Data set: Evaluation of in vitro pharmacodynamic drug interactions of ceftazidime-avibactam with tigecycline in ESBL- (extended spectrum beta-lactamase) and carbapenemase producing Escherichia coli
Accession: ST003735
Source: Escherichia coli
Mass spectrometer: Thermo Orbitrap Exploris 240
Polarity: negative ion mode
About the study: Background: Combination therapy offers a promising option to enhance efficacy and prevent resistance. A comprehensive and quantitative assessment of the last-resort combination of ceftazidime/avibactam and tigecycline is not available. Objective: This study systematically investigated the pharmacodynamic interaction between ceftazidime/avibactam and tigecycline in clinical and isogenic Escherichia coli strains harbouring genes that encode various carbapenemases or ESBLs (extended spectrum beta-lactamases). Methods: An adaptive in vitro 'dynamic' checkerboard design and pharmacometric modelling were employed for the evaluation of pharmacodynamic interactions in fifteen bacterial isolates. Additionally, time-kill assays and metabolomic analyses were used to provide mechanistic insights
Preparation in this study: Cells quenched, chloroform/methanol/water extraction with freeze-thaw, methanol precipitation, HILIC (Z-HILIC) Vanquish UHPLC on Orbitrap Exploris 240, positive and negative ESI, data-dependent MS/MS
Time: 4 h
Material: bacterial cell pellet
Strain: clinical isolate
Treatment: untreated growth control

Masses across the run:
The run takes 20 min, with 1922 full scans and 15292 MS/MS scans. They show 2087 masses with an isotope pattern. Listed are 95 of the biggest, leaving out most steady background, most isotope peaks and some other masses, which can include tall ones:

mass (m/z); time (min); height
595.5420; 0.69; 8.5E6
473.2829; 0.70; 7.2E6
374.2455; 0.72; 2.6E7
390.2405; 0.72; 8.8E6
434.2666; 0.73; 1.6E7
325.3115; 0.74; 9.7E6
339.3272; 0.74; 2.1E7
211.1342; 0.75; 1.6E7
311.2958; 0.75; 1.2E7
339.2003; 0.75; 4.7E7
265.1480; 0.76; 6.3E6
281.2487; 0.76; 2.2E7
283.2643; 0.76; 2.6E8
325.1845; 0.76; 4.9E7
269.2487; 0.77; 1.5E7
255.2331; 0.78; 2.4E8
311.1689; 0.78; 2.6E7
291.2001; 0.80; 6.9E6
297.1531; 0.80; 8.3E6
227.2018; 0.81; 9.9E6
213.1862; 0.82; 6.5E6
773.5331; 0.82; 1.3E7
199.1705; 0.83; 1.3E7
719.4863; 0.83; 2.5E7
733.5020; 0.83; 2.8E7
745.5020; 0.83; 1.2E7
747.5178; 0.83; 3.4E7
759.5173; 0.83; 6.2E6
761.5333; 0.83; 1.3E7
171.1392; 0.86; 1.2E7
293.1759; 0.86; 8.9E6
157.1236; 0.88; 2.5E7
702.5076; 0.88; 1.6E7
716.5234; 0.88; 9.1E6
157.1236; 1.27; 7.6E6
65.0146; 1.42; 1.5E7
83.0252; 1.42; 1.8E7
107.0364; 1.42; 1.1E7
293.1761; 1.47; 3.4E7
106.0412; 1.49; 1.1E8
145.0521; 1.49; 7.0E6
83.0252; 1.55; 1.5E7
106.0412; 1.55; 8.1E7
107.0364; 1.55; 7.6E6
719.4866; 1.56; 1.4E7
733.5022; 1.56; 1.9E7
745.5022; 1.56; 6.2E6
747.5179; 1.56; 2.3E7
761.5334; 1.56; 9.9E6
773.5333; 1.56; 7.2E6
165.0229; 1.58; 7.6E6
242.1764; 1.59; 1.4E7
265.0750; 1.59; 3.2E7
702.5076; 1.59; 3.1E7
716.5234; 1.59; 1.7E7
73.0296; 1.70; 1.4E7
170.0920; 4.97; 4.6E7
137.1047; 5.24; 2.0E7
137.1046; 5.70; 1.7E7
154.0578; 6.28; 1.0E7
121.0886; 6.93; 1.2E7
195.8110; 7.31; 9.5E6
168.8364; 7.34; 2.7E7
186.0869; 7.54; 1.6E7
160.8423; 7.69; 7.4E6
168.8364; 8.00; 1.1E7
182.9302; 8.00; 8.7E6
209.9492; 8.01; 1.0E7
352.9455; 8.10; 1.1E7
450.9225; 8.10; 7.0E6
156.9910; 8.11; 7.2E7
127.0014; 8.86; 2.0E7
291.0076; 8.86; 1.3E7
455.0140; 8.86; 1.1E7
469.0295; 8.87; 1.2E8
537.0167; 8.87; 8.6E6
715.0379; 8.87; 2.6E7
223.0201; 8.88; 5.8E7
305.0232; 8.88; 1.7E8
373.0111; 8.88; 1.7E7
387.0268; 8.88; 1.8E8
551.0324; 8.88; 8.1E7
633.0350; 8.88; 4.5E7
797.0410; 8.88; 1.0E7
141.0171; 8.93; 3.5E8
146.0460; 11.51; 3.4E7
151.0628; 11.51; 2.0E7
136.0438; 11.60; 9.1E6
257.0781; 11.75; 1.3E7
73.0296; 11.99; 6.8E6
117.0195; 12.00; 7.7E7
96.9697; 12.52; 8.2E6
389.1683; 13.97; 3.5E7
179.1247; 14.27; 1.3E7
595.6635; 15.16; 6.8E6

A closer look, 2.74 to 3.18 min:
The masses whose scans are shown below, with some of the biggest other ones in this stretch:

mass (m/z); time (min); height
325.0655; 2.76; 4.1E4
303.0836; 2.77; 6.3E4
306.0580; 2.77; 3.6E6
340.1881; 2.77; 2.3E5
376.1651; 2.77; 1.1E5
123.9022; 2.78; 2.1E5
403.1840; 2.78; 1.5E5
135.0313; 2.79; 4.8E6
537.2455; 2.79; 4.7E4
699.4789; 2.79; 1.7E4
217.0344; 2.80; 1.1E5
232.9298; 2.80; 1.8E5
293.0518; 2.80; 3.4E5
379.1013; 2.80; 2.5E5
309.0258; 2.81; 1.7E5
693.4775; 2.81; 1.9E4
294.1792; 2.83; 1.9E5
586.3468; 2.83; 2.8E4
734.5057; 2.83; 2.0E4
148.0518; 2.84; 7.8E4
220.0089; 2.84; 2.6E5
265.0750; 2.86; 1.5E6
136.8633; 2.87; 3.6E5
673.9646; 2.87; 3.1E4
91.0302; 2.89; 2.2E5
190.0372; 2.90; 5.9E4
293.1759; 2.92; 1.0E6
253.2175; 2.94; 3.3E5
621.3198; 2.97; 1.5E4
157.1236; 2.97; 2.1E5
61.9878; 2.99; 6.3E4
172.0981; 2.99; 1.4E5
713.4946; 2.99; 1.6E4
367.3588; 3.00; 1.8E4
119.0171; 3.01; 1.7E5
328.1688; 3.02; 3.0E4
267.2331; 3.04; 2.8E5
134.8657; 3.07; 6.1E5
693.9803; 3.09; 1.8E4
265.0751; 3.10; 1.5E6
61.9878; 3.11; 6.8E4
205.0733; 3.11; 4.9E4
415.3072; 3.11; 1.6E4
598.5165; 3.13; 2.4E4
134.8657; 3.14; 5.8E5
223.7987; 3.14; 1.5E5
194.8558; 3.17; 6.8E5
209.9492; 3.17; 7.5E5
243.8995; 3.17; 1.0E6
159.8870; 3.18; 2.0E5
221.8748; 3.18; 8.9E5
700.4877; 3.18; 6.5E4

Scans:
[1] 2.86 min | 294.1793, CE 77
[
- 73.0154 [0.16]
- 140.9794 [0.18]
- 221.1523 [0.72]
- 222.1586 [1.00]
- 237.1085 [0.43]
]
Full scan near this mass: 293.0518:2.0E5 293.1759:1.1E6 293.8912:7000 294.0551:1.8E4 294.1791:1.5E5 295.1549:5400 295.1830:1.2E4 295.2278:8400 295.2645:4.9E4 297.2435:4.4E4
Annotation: The ion is C17H25O4-. The selected precursor is its M+1 isotope peak.

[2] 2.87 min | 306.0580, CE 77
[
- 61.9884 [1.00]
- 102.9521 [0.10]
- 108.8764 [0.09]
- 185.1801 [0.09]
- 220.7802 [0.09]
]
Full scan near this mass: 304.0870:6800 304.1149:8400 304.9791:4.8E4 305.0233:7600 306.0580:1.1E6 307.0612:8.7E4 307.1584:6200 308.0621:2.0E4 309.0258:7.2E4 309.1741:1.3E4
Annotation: Candidate ion formulas, none certain: C9H12N3O9- 0.22. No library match.

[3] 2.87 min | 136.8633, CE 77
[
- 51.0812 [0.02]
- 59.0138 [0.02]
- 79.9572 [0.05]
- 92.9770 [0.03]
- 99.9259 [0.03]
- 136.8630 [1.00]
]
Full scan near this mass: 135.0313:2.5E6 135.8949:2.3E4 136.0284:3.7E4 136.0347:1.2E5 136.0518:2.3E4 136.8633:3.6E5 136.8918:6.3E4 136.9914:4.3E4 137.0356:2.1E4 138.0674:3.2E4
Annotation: Reads as inorganic or metal-containing ion.

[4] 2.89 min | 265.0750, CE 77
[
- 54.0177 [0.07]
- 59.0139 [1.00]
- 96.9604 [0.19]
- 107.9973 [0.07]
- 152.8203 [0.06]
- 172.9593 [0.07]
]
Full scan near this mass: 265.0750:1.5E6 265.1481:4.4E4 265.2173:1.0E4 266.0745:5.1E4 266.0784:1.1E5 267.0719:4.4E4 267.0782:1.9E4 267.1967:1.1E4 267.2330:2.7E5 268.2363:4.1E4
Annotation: Tentative composition C10H17O6S-.
Fragment ions:
- m/z 59.0139 C2H3O2-
- m/z 96.9604 HO4S-

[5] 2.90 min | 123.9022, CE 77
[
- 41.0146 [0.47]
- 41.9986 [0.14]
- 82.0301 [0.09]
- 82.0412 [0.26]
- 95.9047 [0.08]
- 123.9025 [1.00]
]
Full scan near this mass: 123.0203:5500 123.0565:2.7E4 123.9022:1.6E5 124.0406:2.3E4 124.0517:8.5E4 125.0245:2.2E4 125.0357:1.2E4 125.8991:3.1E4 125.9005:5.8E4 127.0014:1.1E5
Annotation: Formula: undetermined. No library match.

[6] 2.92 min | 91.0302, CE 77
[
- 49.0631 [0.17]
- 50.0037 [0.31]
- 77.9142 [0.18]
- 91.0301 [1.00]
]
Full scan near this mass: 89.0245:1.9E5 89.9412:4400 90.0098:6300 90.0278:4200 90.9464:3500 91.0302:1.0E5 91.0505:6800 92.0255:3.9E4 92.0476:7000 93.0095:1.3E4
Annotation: Likely formula C5H4N2 ([M-H]-, ion C5H3N2-).

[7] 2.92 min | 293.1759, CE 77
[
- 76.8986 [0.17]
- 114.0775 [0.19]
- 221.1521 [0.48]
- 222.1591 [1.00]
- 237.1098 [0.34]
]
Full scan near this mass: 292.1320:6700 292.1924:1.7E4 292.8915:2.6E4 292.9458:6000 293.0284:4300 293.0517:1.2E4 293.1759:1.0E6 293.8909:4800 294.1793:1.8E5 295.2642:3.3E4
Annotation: Tentative composition C17H25O4-. Some main peaks are unassigned, so the spectrum may be mixed.

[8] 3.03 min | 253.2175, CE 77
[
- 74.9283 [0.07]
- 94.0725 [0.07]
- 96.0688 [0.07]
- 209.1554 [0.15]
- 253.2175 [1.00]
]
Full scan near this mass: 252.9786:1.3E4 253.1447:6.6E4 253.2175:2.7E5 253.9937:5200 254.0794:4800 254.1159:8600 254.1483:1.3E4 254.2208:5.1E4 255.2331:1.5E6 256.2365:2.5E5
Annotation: The ion is C16H29O2-. Possibly formed in the source.

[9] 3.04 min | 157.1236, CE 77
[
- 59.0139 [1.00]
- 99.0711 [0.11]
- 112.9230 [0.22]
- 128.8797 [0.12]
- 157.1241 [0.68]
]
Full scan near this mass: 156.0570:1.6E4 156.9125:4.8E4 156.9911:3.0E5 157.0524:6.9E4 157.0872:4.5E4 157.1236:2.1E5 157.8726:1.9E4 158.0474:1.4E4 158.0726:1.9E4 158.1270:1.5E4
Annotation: Likely formula C9H18O2 ([M-H]-, ion C9H17O2-). The spectrum may be mixed.
Structure candidates for C9H18O2 [M-H]-, most likely first:
- Heptyl acetate, CCCCCCCOC(C)=O 0.28
- not listed 0.72
Fragment ions:
- m/z 59.0139 C2H3O2-
- m/z 157.1241 C9H17O2- precursor

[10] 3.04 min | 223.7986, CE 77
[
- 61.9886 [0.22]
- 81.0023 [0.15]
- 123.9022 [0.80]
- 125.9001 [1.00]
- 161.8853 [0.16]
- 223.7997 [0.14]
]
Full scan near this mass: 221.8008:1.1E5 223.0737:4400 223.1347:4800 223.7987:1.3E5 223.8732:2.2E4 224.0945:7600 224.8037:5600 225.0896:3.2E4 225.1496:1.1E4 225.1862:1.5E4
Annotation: Reads as inorganic or metal-containing ion.

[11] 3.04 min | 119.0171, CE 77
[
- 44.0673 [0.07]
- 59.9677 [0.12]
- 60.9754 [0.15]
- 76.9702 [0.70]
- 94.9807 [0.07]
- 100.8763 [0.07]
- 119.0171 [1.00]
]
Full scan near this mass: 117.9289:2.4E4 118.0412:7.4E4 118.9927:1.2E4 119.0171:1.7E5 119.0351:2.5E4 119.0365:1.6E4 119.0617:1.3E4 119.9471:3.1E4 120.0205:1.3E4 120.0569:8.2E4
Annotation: Tentative composition C4H7O2S-.
Fragment ions:
- m/z 60.9754 CHOS-
- m/z 76.9702 CHO2S-
- m/z 119.0171 C4H7O2S- precursor

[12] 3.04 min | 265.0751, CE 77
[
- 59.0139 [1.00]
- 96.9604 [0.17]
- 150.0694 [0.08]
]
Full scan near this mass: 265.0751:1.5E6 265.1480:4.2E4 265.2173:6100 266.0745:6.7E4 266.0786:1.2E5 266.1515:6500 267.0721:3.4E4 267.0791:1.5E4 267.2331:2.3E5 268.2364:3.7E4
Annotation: Tentative composition C10H17O6S-.
Fragment ions:
- m/z 59.0139 C2H3O2-
- m/z 96.9604 HO4S-

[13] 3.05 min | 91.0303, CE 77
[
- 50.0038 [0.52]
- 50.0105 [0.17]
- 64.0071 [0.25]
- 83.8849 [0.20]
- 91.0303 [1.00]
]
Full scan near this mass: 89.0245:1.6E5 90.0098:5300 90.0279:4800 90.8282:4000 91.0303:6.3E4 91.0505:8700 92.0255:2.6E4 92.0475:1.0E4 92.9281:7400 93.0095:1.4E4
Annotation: Likely formula C5H4N2 ([M-H]-, ion C5H3N2-).
Structure candidates for C5H4N2 [M-H]-, most likely first:
- Pyrrole-2-carbonitrile, N#Cc1ccc[nH]1 0.29
- 1H-pyrrole-3-carbonitrile, N#Cc1cc[nH]c1 0.05
- 3-isocyano-1H-pyrrole, [C-]#[N+]c1cc[nH]c1 0.05
- not listed 0.61
Fragment ions:
- m/z 50.0038 C3N-
- m/z 64.0071 C3N2-•
- m/z 91.0303 C5H3N2- precursor

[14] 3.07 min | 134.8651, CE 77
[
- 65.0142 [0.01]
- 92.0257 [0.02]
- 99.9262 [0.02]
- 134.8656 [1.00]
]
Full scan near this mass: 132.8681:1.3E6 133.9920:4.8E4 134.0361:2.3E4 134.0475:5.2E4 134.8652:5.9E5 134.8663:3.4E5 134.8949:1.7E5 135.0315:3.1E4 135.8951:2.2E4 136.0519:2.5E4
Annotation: Reads as inorganic or metal-containing ion. A better scan would help confirm this.

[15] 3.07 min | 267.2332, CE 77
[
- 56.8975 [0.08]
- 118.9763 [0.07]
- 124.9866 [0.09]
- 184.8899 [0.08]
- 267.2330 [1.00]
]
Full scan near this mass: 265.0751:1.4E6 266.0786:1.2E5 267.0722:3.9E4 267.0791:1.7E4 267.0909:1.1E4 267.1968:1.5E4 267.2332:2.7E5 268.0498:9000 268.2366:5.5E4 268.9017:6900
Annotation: Tentative composition C17H31O2-.

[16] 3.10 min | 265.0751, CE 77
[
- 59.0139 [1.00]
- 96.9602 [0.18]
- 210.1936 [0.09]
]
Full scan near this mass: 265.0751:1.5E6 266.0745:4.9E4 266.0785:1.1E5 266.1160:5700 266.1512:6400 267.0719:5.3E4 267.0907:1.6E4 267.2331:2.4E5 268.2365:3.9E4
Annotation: Tentative composition C10H17O6S-.
Fragment ions:
- m/z 59.0139 C2H3O2-
- m/z 96.9602 HO4S-

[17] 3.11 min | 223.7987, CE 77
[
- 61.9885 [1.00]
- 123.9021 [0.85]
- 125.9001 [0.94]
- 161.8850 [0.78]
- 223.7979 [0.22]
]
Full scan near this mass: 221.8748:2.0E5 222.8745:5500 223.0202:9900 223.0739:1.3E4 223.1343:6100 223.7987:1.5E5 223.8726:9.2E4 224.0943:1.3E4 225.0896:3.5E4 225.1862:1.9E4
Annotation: Reads as inorganic or metal-containing ion.

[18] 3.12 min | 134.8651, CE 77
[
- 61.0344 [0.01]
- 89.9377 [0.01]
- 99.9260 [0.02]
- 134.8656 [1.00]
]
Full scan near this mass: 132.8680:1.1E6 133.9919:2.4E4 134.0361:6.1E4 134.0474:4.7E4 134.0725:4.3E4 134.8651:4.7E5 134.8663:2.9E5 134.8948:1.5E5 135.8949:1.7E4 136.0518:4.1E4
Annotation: Reads as inorganic or metal-containing ion. A better scan would help confirm this. The spectrum may be mixed.

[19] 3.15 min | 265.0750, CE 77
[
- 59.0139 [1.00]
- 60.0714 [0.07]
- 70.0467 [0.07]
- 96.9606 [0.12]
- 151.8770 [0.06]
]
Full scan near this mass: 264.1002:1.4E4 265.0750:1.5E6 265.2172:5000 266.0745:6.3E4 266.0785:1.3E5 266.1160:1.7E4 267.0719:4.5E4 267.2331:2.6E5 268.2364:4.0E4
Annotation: Likely formula C10H18O6S ([M-H]-, ion C10H17O6S-). A better scan would help confirm this.
Fragment ions:
- m/z 59.0139 C2H3O2-
- m/z 96.9606 HO4S-

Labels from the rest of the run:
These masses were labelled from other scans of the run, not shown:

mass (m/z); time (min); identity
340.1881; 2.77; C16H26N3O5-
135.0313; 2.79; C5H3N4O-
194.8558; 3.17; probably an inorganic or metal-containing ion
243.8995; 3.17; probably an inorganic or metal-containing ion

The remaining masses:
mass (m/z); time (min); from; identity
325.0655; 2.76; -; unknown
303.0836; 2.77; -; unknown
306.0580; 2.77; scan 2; unknown
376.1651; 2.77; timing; probably [M+Cl]- of the molecule that gives 340.1881 (C16H27N3O5)
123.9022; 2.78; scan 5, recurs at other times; unknown (perhaps background, or a peak's tail)
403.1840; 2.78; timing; probably [M+NO3]- of the molecule that gives 340.1881 (C16H27N3O5)
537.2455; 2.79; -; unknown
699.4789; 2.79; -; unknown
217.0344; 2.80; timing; probably [M-H+CH3COONa]- of the molecule that gives 135.0313 (C5H4N4O)
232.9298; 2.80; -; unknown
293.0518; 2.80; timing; probably [2M+Na-2H]- of the molecule that gives 135.0313 (C5H4N4O)
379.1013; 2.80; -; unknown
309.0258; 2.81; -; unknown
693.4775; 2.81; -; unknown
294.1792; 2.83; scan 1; perhaps an isotope peak of C17H25O4-
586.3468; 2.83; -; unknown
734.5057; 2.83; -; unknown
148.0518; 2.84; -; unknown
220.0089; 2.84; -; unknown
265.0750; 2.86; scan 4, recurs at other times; tentatively C10H17O6S- (perhaps background, or a peak's tail)
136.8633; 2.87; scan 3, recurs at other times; probably an inorganic or metal-containing ion (perhaps background, or a peak's tail)
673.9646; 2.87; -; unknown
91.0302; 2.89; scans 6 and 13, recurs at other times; probably C5H4N2 [M-H]- (perhaps background, or a peak's tail)
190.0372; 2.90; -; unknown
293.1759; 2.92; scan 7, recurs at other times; tentatively C17H25O4- (the spectrum may be mixed) (perhaps background, or a peak's tail)
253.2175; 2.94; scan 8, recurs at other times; probably C16H29O2- (perhaps background, or a peak's tail)
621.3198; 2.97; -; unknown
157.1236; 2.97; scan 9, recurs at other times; probably C9H18O2 [M-H]- (the spectrum may be mixed) (perhaps background, or a peak's tail)
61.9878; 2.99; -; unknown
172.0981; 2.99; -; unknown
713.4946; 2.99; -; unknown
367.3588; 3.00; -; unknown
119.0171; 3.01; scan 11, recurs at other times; tentatively C4H7O2S- (perhaps background, or a peak's tail)
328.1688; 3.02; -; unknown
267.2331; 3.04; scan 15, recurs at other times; tentatively C17H31O2- (perhaps background, or a peak's tail)
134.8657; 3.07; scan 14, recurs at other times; probably an inorganic or metal-containing ion (perhaps background, or a peak's tail)
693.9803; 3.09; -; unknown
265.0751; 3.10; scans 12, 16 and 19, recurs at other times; probably C10H18O6S [M-H]- (perhaps background, or a peak's tail)
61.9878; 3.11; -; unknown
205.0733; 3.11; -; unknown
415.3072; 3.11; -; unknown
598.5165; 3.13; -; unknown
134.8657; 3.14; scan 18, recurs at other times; probably an inorganic or metal-containing ion (perhaps background, or a peak's tail)
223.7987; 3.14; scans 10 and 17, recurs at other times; probably an inorganic or metal-containing ion (perhaps background, or a peak's tail)
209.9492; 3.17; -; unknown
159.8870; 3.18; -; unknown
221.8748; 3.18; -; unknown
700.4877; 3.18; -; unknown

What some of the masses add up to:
- At 2.77 min, 3 masses probably come from one molecule, C16H27N3O5: 340.1881 [M-H]-, 376.1651 [M+Cl]- and 403.1840 [M+NO3]-.
- At 2.79 min, 3 masses probably come from one molecule, C5H4N4O: 135.0313 [M-H]-, 217.0344 [M-H+CH3COONa]- and 293.0518 [2M+Na-2H]-.